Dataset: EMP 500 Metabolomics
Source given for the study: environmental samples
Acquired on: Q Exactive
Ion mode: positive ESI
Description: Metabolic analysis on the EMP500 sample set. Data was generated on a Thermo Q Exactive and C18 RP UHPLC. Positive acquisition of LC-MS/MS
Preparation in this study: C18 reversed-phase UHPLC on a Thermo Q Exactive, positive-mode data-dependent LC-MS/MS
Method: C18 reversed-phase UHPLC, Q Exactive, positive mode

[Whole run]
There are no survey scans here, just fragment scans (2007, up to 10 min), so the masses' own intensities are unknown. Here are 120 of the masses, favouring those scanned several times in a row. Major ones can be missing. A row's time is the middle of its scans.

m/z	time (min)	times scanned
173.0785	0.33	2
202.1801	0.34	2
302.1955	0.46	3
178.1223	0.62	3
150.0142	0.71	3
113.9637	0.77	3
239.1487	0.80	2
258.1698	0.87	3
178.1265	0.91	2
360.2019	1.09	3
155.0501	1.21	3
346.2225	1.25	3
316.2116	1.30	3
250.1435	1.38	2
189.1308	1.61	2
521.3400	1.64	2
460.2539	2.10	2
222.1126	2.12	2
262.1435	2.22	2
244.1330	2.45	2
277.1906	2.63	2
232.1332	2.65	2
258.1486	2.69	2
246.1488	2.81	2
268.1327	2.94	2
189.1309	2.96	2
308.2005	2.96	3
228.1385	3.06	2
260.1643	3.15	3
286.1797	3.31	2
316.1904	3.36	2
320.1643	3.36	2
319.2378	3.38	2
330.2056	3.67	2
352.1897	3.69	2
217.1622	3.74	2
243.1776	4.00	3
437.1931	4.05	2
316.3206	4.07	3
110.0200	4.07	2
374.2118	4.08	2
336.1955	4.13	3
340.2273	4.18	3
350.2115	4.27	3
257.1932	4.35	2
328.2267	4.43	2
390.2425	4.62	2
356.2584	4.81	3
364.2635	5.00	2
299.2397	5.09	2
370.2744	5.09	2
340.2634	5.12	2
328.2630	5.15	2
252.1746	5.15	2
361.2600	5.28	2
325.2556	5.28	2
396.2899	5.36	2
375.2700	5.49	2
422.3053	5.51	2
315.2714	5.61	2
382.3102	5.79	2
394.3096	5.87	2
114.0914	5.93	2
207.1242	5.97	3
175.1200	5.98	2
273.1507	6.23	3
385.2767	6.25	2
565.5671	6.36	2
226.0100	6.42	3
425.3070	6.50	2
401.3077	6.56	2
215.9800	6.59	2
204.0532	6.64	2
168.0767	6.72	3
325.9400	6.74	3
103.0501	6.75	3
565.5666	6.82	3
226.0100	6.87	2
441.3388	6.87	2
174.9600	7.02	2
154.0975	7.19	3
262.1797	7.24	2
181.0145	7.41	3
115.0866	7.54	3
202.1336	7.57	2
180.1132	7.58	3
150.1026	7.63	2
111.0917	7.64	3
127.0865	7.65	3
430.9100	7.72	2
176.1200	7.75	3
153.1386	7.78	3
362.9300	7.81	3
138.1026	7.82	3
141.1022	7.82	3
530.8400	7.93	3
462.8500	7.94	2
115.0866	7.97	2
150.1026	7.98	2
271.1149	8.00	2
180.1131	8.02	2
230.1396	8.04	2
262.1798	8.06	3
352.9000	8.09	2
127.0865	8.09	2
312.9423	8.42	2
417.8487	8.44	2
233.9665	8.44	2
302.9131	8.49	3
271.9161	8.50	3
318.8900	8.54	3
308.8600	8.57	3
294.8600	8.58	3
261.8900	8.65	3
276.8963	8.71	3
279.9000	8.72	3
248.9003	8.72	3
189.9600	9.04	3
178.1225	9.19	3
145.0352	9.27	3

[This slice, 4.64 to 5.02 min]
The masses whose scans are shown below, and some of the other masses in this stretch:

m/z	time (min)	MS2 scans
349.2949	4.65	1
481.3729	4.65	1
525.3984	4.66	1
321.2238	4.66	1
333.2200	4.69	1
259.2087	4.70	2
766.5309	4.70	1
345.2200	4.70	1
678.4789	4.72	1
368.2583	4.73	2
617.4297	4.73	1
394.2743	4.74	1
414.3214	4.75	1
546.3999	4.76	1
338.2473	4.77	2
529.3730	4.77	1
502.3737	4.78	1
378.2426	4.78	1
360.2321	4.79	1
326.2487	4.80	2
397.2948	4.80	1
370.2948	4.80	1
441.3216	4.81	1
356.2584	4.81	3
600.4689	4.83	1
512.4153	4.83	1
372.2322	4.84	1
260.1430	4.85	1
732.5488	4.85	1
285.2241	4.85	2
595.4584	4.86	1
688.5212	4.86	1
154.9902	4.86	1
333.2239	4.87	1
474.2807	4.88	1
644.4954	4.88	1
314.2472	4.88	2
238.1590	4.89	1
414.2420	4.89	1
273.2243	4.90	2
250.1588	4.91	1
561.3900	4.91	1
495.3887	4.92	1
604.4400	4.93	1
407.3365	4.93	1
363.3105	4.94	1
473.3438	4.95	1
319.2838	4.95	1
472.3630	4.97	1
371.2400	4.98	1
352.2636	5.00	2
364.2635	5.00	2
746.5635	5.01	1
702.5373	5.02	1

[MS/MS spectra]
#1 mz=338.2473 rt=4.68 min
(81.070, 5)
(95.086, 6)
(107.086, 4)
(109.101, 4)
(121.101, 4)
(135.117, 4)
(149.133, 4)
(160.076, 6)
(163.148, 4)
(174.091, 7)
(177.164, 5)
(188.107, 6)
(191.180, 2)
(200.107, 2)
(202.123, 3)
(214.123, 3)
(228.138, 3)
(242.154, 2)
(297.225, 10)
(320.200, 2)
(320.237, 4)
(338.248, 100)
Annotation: Losses from the precursor: H2O to 320.237. Assigned product ions: 188.107 C12H14NO+, 177.164 C13H21+, 174.091 C11H12NO+, 160.076 C10H10NO+, 95.086 C7H11+, 81.070 C6H9+. Ion formula probably C23H32NO+. Estimated probability 0.70.

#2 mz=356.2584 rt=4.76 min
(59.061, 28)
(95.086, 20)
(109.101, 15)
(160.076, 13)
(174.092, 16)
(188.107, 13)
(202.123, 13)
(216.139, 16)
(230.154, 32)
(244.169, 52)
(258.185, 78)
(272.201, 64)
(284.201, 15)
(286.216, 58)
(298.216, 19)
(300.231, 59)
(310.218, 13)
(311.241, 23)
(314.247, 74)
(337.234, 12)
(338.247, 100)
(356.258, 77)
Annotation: Assigned ions: 338.247 C23H32NO+, 258.185 C17H24NO+. C23H34NO2+; most likely C23H33NO2 as [M+H]+. No structure assigned. Estimated probability 0.78.

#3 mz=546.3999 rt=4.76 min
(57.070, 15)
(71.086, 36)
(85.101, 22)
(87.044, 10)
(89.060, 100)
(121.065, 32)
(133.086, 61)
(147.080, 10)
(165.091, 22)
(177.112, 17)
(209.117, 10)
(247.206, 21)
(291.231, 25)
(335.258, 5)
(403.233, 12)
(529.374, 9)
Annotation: Assigned product ions: 291.231 C19H31O2+, 121.065 C8H9O+, 85.101 C6H13+, 71.086 C5H11+. Tentatively CCCCCCCCCc1ccc(OCCOCCOCCOCCOCCOCCOCCO)cc1 or a related isomer (C29H52O8, [M+NH4]+). Estimated probability 0.52. Likely class: Benzene and substituted derivatives.
Structure candidates for C29H52O8 [M+NH4]+, most likely first: 22% CCCCCCCCCc1ccc(OCCOCCOCCOCCOCCOCCOCCO)cc1; 18% CCCCCCC(C)(C)c1ccc(OCCOCCOCCOCCOCCOCCOCCO)cc1; 60% something else

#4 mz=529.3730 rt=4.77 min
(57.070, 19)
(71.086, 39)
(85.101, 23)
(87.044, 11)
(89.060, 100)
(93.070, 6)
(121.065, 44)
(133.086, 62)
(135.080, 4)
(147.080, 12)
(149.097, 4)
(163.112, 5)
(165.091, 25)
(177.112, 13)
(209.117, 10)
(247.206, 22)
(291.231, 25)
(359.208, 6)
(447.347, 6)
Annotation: Elutes with scan 3, and the two masses fit one molecule, C29H52O8, as [M+NH4]+ there and [M+H]+ here. So this ion is probably C29H53O8+.
Structure candidates for C29H52O8 [M+H]+, most likely first: 43% CCCCCCCCCc1ccc(OCCOCCOCCOCCOCCOCCOCCO)cc1; 5% CCCCCCC(C)(C)c1ccc(OCCOCCOCCOCCOCCOCCOCCO)cc1; 3% CCCCCCCCCc1ccccc1OCCOCCOCCOCCOCCOCCOCCO; 49% something else

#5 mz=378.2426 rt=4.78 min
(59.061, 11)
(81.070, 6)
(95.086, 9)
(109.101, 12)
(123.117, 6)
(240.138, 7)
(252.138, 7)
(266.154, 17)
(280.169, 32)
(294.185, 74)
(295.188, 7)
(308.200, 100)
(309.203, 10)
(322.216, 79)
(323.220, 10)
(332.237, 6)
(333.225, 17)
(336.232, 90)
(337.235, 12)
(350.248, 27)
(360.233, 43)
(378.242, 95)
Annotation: Ion formula C25H32NO2+; adduct and structure open. Estimated probability 0.97.

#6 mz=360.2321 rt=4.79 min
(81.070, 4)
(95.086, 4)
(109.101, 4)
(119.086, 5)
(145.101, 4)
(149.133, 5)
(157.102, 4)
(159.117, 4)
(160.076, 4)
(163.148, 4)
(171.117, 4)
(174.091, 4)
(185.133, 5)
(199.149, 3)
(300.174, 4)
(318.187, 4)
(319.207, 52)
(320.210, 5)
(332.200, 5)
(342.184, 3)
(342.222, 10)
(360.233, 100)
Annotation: Ion formula probably C25H30NO+. Estimated probability 0.81.

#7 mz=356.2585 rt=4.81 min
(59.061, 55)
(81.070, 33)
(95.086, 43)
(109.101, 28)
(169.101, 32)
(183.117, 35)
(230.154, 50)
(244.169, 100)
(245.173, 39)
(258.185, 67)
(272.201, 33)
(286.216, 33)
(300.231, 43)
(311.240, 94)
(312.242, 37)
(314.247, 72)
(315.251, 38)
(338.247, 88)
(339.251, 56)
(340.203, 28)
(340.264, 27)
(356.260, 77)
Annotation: Losses from the precursor: H2O to 338.247, C2H2O to 314.247. C23H34NO2+; most likely C23H33NO2 as [M+H]+. No structure assigned. Estimated probability 0.75.

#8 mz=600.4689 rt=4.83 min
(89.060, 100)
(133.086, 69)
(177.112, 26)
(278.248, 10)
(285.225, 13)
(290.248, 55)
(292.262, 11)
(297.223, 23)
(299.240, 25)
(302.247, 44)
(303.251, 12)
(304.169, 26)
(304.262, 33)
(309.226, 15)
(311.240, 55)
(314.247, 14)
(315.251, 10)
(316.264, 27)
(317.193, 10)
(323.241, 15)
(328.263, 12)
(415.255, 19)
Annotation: Ion formula C30H66NO10+; adduct and structure open. Estimated probability 0.99. Likely class: Organooxygen compounds.

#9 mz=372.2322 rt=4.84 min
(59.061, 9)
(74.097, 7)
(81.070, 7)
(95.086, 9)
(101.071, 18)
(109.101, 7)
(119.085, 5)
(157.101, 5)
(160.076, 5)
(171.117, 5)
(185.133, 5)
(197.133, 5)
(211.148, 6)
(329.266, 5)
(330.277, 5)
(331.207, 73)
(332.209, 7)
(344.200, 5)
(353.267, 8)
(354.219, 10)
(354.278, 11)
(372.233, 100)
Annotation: Ion formula probably C26H30NO+. Another ion of the same compound would help confirm this. Estimated probability 0.63.

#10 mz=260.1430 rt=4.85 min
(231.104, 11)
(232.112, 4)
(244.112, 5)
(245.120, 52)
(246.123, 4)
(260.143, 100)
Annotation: C19H18N+; most likely C19H17N as [M+H]+. No structure assigned. Estimated probability 0.98.

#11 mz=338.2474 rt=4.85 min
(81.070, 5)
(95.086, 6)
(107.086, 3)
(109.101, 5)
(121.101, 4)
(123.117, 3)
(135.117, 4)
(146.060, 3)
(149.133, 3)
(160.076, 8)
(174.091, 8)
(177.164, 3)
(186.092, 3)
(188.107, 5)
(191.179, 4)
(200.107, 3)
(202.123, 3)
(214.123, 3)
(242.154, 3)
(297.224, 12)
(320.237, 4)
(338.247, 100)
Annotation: Appears at about the same time as scan 2, and the two masses fit one molecule, C23H33NO2, as [M+H]+ there and [M+H-H2O]+ here. The ion is then C23H32NO+.

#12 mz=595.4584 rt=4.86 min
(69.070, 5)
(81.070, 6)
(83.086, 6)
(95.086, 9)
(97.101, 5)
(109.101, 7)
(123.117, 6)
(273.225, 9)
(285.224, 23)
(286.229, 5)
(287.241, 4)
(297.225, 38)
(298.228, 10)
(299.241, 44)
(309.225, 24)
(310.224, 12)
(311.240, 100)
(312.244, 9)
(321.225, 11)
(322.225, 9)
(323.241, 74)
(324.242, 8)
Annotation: Fragments with one fitting formula: 123.117 C9H15+, 109.101 C8H13+, 95.086 C7H11+, 83.086 C6H11+, 81.070 C6H9+.

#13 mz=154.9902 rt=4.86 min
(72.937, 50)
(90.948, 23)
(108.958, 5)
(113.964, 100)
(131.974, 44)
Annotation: Reads as inorganic or metal-containing ion. Estimated probability 0.80.

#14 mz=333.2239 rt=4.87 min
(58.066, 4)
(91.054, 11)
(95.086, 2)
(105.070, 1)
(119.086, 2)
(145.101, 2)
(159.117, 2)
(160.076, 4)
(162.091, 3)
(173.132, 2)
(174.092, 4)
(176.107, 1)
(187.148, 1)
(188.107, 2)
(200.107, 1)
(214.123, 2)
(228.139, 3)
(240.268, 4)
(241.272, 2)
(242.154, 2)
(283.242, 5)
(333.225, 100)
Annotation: Fragments with one fitting formula: 173.132 C13H17+, 119.086 C9H11+, 95.086 C7H11+, 91.054 C7H7+, 58.066 C3H8N+. Possible markers: 91.054 (benzyl or tropylium).

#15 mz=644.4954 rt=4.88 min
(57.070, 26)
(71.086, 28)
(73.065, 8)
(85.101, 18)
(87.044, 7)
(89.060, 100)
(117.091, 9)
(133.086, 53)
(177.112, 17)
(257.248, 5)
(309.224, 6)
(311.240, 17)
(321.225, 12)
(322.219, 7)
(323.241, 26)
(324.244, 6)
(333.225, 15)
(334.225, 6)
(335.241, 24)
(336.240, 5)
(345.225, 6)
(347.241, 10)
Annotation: Peaks explained: 133.086 C6H13O3+, 89.060 C4H9O2+. C32H70NO11+; most likely C32H66O11 as [M+NH4]+. No structure assigned. Estimated probability 0.94. Likely class: Organooxygen compounds.
Structure candidates for C32H66O11 [M+NH4]+, most likely first: 53% CCCCCCCCCCCCOCCOCCOCCOCCOCCOCCOCCOCCOCCOCCO; 47% something else

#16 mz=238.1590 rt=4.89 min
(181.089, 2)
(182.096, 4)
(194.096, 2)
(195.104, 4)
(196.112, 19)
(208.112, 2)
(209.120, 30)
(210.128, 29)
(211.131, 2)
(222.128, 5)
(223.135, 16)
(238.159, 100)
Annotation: C17H20N+; most likely C17H19N as [M+H]+. No structure assigned. Estimated probability 0.94.

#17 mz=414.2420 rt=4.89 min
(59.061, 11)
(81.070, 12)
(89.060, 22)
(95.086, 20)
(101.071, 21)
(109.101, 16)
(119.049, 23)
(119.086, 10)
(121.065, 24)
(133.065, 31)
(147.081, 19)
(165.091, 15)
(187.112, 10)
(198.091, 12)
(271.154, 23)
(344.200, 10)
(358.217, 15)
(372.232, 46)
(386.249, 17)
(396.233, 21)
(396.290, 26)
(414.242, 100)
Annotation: Losses from the precursor: CO to 386.249, C2H2O to 372.232. Fragments with one fitting formula: 121.065 C8H9O+, 109.101 C8H13+, 101.071 C4H9N2O+, 95.086 C7H11+, 89.060 C4H9O2+. Possible markers: 89.060 (polyethylene glycol unit).

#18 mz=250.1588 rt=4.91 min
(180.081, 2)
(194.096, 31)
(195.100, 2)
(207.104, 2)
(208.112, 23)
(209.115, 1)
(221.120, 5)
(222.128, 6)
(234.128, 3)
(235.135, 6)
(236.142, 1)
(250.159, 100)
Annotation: Fragments: 208.112 C15H14N+, 194.096 C14H12N+. C18H20N+; most likely C18H19N as [M+H]+. No structure assigned. Estimated probability 0.97.

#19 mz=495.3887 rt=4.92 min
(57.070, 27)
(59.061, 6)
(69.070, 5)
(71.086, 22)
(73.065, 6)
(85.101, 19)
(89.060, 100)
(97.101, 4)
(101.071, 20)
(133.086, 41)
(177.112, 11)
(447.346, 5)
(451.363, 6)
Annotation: Fragment formulas: 177.112 C8H17O4+, 133.086 C6H13O3+, 89.060 C4H9O2+, 85.101 C6H13+, 71.086 C5H11+, 57.070 C4H9+. Level 3: related to the [M+H]+ ion of Laureth-5, CCCCCCCCCCCCOCCOCCOCCOCCOCCO, with +C4H8O2 (+88.0524 Da). Ion C26H55O8+, neutral C26H54O8. The formula is firmer than the structure.

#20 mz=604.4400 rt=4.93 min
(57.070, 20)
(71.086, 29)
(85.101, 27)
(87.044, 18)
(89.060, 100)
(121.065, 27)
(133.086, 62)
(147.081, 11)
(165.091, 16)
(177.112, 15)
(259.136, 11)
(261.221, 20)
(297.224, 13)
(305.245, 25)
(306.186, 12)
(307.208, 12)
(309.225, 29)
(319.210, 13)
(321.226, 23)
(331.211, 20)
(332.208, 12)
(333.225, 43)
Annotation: Fragments: 121.065 C8H9O+, 85.101 C6H13+, 71.086 C5H11+. C32H62NO9+; most likely C32H58O9 as [M+NH4]+. No structure assigned. Estimated probability 0.92.
Structure candidates for C32H58O9 [M+NH4]+, most likely first: 14% CCCCCCCCCCc1ccc(OCCOCCOCCOCCOCCOCCOCCOCCO)cc1 (in silico); 86% something else

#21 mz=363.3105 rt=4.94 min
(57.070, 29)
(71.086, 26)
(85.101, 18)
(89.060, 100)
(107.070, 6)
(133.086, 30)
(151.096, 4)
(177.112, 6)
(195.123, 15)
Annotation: Putatively 3,6,9,12-Tetraoxatetracosan-1-ol (C20H42O5, [M+H]+): CCCCCCCCCCCCOCCOCCOCCOCCO The spectrum does not place double bonds or branches.

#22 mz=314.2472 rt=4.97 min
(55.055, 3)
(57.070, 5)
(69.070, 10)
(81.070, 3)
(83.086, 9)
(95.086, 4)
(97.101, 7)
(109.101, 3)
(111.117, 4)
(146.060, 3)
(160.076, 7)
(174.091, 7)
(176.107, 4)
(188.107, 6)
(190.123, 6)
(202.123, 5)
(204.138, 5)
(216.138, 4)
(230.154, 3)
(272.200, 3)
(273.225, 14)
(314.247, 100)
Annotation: Losses from the precursor: C3H6 to 272.200. Ion formula probably C21H32NO+. A better scan would help confirm this. Estimated probability 0.77.

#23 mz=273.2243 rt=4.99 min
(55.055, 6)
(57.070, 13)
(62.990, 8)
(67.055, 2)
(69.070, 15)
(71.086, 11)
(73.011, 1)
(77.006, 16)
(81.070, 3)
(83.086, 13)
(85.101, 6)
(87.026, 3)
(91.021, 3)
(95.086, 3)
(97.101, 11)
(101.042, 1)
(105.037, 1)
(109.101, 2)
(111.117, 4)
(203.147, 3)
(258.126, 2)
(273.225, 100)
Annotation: Fragments with one fitting formula: 97.101 C7H13+, 83.086 C6H11+, 71.086 C5H11+, 69.070 C5H9+, 57.070 C4H9+. Candidate ion formulas, none certain: C16H33OS+ 0.39.

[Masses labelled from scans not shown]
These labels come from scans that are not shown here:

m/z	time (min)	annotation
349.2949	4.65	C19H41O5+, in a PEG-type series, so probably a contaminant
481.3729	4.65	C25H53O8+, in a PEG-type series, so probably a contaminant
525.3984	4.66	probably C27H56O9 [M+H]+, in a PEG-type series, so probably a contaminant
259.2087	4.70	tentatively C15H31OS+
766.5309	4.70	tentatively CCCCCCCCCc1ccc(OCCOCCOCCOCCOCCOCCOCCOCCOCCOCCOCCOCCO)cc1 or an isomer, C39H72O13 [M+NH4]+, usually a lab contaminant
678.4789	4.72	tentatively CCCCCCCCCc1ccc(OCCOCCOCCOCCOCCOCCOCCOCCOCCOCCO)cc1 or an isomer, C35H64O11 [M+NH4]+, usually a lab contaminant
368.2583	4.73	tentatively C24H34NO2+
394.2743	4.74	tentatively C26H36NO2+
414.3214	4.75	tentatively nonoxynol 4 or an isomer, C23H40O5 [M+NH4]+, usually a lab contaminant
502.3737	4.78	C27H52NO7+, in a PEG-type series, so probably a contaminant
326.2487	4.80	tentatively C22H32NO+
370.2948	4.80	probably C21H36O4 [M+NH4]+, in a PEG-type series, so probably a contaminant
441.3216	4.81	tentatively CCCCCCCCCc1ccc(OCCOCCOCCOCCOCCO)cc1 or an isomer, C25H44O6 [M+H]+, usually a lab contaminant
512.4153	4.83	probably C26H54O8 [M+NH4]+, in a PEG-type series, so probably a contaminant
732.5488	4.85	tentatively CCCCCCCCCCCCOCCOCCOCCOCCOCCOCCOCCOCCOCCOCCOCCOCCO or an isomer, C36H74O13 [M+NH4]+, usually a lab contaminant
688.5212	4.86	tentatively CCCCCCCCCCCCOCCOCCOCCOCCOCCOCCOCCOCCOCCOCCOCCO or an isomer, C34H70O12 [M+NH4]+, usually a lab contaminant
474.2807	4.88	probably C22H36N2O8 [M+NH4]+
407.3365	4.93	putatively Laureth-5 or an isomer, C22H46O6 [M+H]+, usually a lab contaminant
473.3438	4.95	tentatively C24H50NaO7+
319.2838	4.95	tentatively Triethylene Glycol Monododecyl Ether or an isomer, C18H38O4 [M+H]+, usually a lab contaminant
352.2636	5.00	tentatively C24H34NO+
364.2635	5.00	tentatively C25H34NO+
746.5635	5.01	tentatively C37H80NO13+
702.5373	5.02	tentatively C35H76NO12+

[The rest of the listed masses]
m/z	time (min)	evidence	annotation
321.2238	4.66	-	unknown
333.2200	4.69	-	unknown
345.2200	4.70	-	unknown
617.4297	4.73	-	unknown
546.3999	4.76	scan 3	tentatively CCCCCCCCCc1ccc(OCCOCCOCCOCCOCCOCCOCCO)cc1 or an isomer, C29H52O8 [M+NH4]+, usually a lab contaminant
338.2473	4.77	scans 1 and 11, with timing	probably [M+H-H2O]+ of the molecule that gives 356.2584 (C23H33NO2)
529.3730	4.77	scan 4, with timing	probably [M+H]+ of the molecule that gives 546.3999 (tentatively CCCCCCCCCc1ccc(OCCOCCOCCOCCOCCOCCOCCO)cc1 or an isomer), usually a lab contaminant
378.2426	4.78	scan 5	C25H32NO2+
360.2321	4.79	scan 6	tentatively C25H30NO+
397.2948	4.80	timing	probably [M+H]+ of the molecule that gives 414.3214 (tentatively nonoxynol 4 or an isomer), usually a lab contaminant
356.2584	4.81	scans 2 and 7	probably C23H33NO2 [M+H]+
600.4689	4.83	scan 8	C30H66NO10+, in a PEG-type series, so probably a contaminant
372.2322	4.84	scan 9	tentatively C26H30NO+
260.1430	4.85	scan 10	probably C19H17N [M+H]+
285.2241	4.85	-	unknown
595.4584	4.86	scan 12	unknown
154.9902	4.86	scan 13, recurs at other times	probably an inorganic or metal-containing ion (perhaps background, or a peak's tail)
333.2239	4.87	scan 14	unknown
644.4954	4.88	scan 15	probably C32H66O11 [M+NH4]+, in a PEG-type series, so probably a contaminant
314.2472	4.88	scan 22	tentatively C21H32NO+
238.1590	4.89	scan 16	probably C17H19N [M+H]+
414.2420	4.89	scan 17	unknown
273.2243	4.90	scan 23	unknown
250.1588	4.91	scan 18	probably C18H19N [M+H]+
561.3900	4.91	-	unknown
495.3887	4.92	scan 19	probably C26H54O8 [M+H]+
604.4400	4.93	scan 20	probably C32H58O9 [M+NH4]+
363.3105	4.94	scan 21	putatively 3,6,9,12-Tetraoxatetracosan-1-ol or an isomer, C20H42O5 [M+H]+, usually a lab contaminant
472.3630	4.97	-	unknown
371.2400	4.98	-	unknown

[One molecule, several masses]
- At 4.75 min, 2 masses probably come from one molecule, tentatively nonoxynol 4 or an isomer (C23H40O5), usually a lab contaminant: 414.3214 [M+NH4]+ and 397.2948 [M+H]+.
- At 4.76 min, 2 masses probably come from one molecule, tentatively CCCCCCCCCc1ccc(OCCOCCOCCOCCOCCOCCOCCO)cc1 or an isomer (C29H52O8), usually a lab contaminant: 546.3999 [M+NH4]+ and 529.3730 [M+H]+.
- At 4.81 min, 2 masses probably come from one molecule, C23H33NO2: 356.2584 [M+H]+ and 338.2473 [M+H-H2O]+.